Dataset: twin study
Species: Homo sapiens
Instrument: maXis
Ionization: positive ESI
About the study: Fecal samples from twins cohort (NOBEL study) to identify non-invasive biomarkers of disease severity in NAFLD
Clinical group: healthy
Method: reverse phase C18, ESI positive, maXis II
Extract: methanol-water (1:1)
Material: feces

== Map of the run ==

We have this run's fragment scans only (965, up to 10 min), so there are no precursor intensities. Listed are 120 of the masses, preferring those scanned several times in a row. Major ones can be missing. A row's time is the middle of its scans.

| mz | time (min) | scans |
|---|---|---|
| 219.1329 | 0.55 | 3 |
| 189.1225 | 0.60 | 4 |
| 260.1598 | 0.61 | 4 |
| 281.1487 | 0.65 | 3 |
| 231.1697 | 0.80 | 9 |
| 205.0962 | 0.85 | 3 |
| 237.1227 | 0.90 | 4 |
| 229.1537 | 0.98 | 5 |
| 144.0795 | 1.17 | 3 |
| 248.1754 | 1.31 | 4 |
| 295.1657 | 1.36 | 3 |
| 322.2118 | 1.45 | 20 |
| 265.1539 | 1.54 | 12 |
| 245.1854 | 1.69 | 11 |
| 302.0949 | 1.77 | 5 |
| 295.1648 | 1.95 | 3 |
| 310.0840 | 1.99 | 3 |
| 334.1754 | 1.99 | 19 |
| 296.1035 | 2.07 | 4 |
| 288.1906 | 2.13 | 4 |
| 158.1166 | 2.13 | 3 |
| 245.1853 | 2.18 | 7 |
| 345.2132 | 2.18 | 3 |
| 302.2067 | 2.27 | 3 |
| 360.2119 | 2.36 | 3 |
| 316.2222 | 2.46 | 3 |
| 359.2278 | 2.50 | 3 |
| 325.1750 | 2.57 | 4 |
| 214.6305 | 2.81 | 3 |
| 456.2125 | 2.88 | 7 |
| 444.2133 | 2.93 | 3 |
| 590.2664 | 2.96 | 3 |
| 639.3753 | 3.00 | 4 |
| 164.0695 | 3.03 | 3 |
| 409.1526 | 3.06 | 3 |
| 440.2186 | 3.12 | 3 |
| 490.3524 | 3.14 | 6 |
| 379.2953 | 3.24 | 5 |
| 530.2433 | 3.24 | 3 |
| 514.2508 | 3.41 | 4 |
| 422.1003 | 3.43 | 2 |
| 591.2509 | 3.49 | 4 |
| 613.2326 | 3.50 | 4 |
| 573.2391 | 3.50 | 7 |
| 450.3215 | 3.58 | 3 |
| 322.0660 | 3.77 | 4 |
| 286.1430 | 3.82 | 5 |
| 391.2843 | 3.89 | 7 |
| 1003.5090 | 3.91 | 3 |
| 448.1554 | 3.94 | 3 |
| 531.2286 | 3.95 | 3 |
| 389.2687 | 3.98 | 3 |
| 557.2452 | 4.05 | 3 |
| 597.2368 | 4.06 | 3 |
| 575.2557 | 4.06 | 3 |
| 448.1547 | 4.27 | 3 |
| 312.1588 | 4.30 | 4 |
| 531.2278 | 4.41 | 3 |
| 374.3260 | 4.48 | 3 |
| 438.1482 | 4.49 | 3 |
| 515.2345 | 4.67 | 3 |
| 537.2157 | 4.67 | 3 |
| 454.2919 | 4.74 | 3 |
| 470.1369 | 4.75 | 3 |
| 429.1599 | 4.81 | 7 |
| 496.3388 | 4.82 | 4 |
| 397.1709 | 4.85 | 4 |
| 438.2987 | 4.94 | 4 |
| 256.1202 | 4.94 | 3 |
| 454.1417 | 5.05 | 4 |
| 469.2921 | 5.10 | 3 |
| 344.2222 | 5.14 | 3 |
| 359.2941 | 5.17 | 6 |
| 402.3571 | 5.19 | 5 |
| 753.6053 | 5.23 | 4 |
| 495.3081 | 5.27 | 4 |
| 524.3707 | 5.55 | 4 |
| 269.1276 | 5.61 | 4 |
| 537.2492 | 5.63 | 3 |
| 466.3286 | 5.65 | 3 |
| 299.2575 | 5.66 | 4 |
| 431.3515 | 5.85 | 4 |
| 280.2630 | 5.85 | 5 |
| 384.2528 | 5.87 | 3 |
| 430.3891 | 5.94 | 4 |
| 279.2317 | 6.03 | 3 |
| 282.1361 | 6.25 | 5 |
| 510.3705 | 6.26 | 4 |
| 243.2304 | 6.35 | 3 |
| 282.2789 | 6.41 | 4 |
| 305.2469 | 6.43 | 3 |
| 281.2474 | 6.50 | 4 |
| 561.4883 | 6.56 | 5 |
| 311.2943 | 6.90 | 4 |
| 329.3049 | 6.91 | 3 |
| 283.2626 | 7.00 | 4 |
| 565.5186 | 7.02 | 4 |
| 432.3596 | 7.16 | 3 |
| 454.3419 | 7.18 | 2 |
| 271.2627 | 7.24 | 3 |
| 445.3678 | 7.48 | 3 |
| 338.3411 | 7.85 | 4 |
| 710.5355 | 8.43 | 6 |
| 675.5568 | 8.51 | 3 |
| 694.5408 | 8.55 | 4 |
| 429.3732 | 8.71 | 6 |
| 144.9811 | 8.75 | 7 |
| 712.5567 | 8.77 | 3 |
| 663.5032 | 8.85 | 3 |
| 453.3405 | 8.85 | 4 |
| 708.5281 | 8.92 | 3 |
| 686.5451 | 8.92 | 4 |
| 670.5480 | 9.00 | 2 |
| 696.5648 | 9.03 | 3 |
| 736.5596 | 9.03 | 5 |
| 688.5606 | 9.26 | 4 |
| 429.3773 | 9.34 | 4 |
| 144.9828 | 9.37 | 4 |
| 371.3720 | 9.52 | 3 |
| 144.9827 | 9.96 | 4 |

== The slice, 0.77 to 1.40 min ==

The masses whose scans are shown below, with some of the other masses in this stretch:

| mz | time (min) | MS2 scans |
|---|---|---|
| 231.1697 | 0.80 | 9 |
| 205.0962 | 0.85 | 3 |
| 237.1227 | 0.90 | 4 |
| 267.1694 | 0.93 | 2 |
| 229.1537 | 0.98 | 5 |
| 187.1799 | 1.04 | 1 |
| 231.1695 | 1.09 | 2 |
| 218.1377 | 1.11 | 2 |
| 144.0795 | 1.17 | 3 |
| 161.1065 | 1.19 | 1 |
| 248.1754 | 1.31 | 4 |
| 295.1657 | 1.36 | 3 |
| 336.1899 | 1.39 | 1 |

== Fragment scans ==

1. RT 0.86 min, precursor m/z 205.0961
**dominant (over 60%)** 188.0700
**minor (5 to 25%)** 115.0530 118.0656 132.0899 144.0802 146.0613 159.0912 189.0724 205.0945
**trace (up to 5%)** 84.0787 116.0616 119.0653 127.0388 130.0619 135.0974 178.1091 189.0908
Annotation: Likely Tryptophan, NC(Cc1c[nH]c2ccccc12)C(=O)O (C11H12N2O2, [M+H]+). Class: Indoles and derivatives. This scan alone may not settle the call.
Peak assignments: 205.0945 precursor | 188.0700 C11H10NO2+ (NH3 lost) | 159.0912 C10H11N2+ tryptophan immonium | 144.0802 C10H10N+ (CH3NO2 lost) | 115.0530 C9H7+ (C2H6N2O2 lost)
Structure candidates for C11H12N2O2 [M+H]+, most likely first: Tryptophan, NC(Cc1c[nH]c2ccccc12)C(=O)O: 0.87 | none of these: 0.13

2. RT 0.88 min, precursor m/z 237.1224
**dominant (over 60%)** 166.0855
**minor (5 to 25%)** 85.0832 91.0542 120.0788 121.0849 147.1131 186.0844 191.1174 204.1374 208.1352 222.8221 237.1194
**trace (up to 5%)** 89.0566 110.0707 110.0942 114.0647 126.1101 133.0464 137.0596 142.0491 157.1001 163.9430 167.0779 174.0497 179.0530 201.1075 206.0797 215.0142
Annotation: [M+H]+ of C12H16N2O3; a weak lead is Ala-phe, CC(N)C(=O)NC(Cc1ccccc1)C(=O)O or something close to it. Class: Carboxylic acids and derivatives.
Peak assignments: 237.1194 precursor | 206.0797 C11H12NO3+ (CH5N lost) | 191.1174 C11H15N2O+ (CH2O2 lost) | 166.0855 C9H12NO2+ (C3H5NO lost) | 142.0491 C6H8NO3+ (C6H9N lost) | 91.0542 C7H7+
Structure candidates for C12H16N2O3 [M+H]+, most likely first: Ala-phe, CC(N)C(=O)NC(Cc1ccccc1)C(=O)O: 0.24 | none of these: 0.76

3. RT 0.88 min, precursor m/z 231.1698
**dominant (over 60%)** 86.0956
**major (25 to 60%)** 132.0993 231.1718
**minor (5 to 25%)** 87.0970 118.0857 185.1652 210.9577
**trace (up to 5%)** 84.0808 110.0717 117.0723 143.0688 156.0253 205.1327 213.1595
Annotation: Ion C11H23N2O3+, likely [M+H]+ of C11H22N2O3; structure open. Class: Carboxylic acids and derivatives.
Peak assignments: 213.1595 C11H21N2O2+ (H2O lost) | 118.0857 C5H12NO2+ | 86.0956 C5H12N+ | 84.0808 C5H10N+

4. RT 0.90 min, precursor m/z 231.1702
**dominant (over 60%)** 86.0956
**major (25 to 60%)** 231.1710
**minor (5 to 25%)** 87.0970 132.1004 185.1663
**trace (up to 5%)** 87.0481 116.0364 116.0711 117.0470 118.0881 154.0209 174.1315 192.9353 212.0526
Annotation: [M+H]+ of C11H22N2O3; probably ValylIsoleucine, CCC(C)C(NC(=O)C(N)C(C)C)C(=O)O or a near isomer. Class: Carboxylic acids and derivatives. This scan alone may not settle the call.
Peak assignments: 231.1710 precursor | 132.1004 C6H14NO2+ (C5H9NO lost) | 86.0956 C5H12N+

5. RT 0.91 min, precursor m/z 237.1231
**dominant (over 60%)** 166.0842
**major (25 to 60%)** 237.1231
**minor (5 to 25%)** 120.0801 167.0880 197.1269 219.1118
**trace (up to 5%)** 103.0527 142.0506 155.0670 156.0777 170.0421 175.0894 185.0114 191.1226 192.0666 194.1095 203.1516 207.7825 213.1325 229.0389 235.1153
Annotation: Ion C12H17N2O3+, likely [M+H]+ of C12H16N2O3; structure open. Class: Carboxylic acids and derivatives.
Peak assignments: 237.1231 precursor | 219.1118 C12H15N2O2+ (H2O lost) | 166.0842 C9H12NO2+ (C3H5NO lost) | 120.0801 C8H10N+
Structure candidates for C12H16N2O3 [M+H]+, most likely first: Ala-phe, CC(N)C(=O)NC(Cc1ccccc1)C(=O)O: 0.13 | beta-Ala-Phe, NCCC(=O)NC(Cc1ccccc1)C(=O)O: 0.05 | none of these: 0.82

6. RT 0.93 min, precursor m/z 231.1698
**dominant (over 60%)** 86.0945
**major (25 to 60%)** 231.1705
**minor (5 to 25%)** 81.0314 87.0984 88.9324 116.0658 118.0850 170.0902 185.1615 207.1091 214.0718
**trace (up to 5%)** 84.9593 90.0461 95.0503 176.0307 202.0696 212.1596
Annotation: The ion is C11H23N2O3+. This scan alone may not settle the call. Much of the strong signal is not assigned to this ion.

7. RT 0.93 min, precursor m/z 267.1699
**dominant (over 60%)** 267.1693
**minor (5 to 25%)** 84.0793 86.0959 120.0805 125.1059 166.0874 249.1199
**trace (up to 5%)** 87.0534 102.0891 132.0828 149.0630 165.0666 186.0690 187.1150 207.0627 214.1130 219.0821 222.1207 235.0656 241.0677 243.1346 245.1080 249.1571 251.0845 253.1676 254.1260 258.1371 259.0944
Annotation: Tentative composition C14H23N2O3+.

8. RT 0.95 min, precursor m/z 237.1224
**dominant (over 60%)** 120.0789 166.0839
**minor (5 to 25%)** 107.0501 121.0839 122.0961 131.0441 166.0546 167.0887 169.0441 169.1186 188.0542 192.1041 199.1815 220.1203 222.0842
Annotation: The ion is C12H17N2O3+. This scan alone may not settle the call. Much of the strong signal is not assigned to this ion.

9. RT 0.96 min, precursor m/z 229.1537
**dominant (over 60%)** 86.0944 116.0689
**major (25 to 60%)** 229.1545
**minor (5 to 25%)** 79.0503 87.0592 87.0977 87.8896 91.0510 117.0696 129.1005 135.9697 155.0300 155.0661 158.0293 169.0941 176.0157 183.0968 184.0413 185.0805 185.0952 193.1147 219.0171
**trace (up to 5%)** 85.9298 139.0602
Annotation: Ion C11H21N2O3+, likely [M+H]+ of C11H20N2O3; structure open. Class: Carboxylic acids and derivatives. This scan alone may not settle the call.
Peak assignments: 229.1545 precursor | 129.1005 C6H13N2O+ | 116.0689 C5H10NO2+
Structure candidates for C11H20N2O3 [M+H]+, most likely first: H-Ile-Pro-OH, CCC(C)C(N)C(=O)N1CCCC1C(=O)O: 0.08 | Leucylproline, CC(C)CC(N)C(=O)N1CCCC1C(=O)O: 0.05 | none of these: 0.87

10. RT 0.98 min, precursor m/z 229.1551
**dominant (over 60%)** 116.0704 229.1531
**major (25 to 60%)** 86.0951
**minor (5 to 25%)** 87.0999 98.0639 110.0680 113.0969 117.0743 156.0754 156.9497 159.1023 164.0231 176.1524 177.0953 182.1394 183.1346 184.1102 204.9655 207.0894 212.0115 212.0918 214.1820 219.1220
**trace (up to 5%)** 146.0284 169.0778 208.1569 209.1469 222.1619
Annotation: Ion C11H21N2O3+, likely [M+H]+ of C11H20N2O3; structure open. Class: Carboxylic acids and derivatives.
Peak assignments: 229.1531 precursor | 116.0704 C5H10NO2+ | 86.0951 C5H12N+

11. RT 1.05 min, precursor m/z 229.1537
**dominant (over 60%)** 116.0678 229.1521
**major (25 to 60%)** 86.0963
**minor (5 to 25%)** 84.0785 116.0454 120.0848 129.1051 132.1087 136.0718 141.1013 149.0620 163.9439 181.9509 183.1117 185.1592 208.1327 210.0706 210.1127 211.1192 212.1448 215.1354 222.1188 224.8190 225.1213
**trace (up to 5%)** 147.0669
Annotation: Ion C11H21N2O3+, likely [M+H]+ of C11H20N2O3; structure open. Much of the strong signal is not assigned to this ion.

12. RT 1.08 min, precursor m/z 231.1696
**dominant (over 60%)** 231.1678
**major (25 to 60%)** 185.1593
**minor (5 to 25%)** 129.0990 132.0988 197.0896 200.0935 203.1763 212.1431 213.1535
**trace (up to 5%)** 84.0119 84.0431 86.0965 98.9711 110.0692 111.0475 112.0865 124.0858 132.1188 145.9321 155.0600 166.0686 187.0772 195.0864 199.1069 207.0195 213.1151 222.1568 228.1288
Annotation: Tentative composition C11H23N2O3+.

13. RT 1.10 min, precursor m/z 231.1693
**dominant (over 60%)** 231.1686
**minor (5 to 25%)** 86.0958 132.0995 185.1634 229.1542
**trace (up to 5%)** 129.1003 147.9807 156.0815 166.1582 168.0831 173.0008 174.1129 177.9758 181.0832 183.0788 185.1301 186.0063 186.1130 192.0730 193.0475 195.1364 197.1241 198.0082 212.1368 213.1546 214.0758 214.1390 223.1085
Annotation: Ion C11H23N2O3+, likely [M+H]+ of C11H22N2O3; structure open.

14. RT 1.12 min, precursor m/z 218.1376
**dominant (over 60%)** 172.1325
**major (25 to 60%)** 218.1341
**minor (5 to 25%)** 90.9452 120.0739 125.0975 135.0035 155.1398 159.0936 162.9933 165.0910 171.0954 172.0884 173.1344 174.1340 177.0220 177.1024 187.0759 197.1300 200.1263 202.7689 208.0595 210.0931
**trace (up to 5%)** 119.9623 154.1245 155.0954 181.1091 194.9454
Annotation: Neutral losses: H2O to 200.1263, CH2O2 to 172.1325. Ranked ion formulas (unconfirmed): C10H20NO4+, score 0.55. Top candidate: [M+H]+ of C10H19NO4. Under C10H20NO4+: peaks explained: 200.1263 C10H18NO3+, 172.1325 C9H18NO2+.

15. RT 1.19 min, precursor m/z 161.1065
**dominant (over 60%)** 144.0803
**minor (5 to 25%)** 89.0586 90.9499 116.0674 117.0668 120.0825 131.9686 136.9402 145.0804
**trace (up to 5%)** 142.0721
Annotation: [M+H]+ of C10H12N2; a weak lead is Tryptamine, NCCc1c[nH]c2ccccc12 or something close to it. Class: Indoles and derivatives. This scan alone may not settle the call.
Peak assignments: 144.0803 C10H10N+ (NH3 lost)
Structure candidates for C10H12N2 [M+H]+, most likely first: Tryptamine, NCCc1c[nH]c2ccccc12: 0.43 | none of these: 0.57

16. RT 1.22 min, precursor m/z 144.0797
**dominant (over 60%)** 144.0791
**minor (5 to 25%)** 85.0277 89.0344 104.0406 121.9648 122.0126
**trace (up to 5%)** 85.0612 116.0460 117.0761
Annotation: Comes out with scan 15, and the two masses fit one molecule, C10H12N2, as [M+H]+ there and [M+H-NH3]+ here. That would make the ion C10H10N+.

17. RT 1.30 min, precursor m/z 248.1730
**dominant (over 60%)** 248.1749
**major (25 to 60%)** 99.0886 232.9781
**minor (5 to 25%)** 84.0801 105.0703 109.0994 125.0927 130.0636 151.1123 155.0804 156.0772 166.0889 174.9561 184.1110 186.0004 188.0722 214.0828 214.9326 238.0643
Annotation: Fragments with one fitting formula: 130.0636 C9H8N+, 84.0801 C5H10N+.

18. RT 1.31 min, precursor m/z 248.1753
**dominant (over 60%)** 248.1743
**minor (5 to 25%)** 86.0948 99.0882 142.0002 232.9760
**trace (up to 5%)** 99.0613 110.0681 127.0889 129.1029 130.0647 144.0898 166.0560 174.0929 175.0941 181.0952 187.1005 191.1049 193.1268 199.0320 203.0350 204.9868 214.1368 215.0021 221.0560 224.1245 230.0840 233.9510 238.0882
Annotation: Fragments with one fitting formula: 130.0647 C9H8N+, 86.0948 C5H12N+. Possible markers: 130.0647 (indole methylene), 86.0948 (leucine or isoleucine immonium).

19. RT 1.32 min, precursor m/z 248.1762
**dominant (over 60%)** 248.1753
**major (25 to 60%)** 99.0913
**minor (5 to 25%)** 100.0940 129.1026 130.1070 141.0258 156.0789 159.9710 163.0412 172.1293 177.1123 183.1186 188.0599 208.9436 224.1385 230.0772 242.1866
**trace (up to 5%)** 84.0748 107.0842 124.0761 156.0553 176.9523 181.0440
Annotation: Fragments with one fitting formula: 107.0842 C8H11+, 99.0913 C5H11N2+.

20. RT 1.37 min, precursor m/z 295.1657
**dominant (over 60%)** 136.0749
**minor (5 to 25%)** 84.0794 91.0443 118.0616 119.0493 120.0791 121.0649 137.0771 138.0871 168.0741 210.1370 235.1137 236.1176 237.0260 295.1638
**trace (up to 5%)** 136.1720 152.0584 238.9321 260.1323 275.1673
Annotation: [M+H]+ of C15H22N2O4; probably H-Tyr-Leu-OH, CC(C)CC(NC(=O)C(N)Cc1ccc(O)cc1)C(=O)O or a near isomer. Class: Carboxylic acids and derivatives.
Peak assignments: 295.1638 precursor | 136.0749 C8H10NO+ | 121.0649 C8H9O+ | 120.0791 C8H10N+ | 84.0794 C5H10N+
Structure candidates for C15H22N2O4 [M+H]+, most likely first: H-Tyr-Leu-OH, CC(C)CC(NC(=O)C(N)Cc1ccc(O)cc1)C(=O)O: 0.14 | H-Tyr-Ile-OH, CCC(C)C(NC(=O)C(N)Cc1ccc(O)cc1)C(=O)O: 0.10 | none of these: 0.76

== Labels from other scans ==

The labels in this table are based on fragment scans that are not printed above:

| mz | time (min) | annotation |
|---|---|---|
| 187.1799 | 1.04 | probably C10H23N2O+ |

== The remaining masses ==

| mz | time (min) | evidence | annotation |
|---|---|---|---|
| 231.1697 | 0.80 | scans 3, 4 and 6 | likely ValylIsoleucine or an isomer, C11H22N2O3 [M+H]+ |
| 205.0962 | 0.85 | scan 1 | likely Tryptophan, C11H12N2O2 [M+H]+ |
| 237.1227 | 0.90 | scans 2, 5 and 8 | tentatively Ala-phe or an isomer, C12H16N2O3 [M+H]+ |
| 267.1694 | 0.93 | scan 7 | tentatively C14H23N2O3+ |
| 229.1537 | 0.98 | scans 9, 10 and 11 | probably C11H20N2O3 [M+H]+ |
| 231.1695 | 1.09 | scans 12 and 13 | probably C11H22N2O3 [M+H]+ |
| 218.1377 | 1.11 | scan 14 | no label |
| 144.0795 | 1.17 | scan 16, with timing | probably [M+H-NH3]+ of the molecule that gives 161.1065 (tentatively Tryptamine or an isomer) |
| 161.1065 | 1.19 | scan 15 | tentatively Tryptamine or an isomer, C10H12N2 [M+H]+ |
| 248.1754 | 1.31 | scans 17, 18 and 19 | no label |
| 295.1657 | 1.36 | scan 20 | likely H-Tyr-Leu-OH or an isomer, C15H22N2O4 [M+H]+ |
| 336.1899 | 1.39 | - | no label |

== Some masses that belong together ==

- At 1.19 min, 2 masses probably come from one molecule, tentatively Tryptamine or an isomer (C10H12N2): 161.1065 [M+H]+ and 144.0795 [M+H-NH3]+.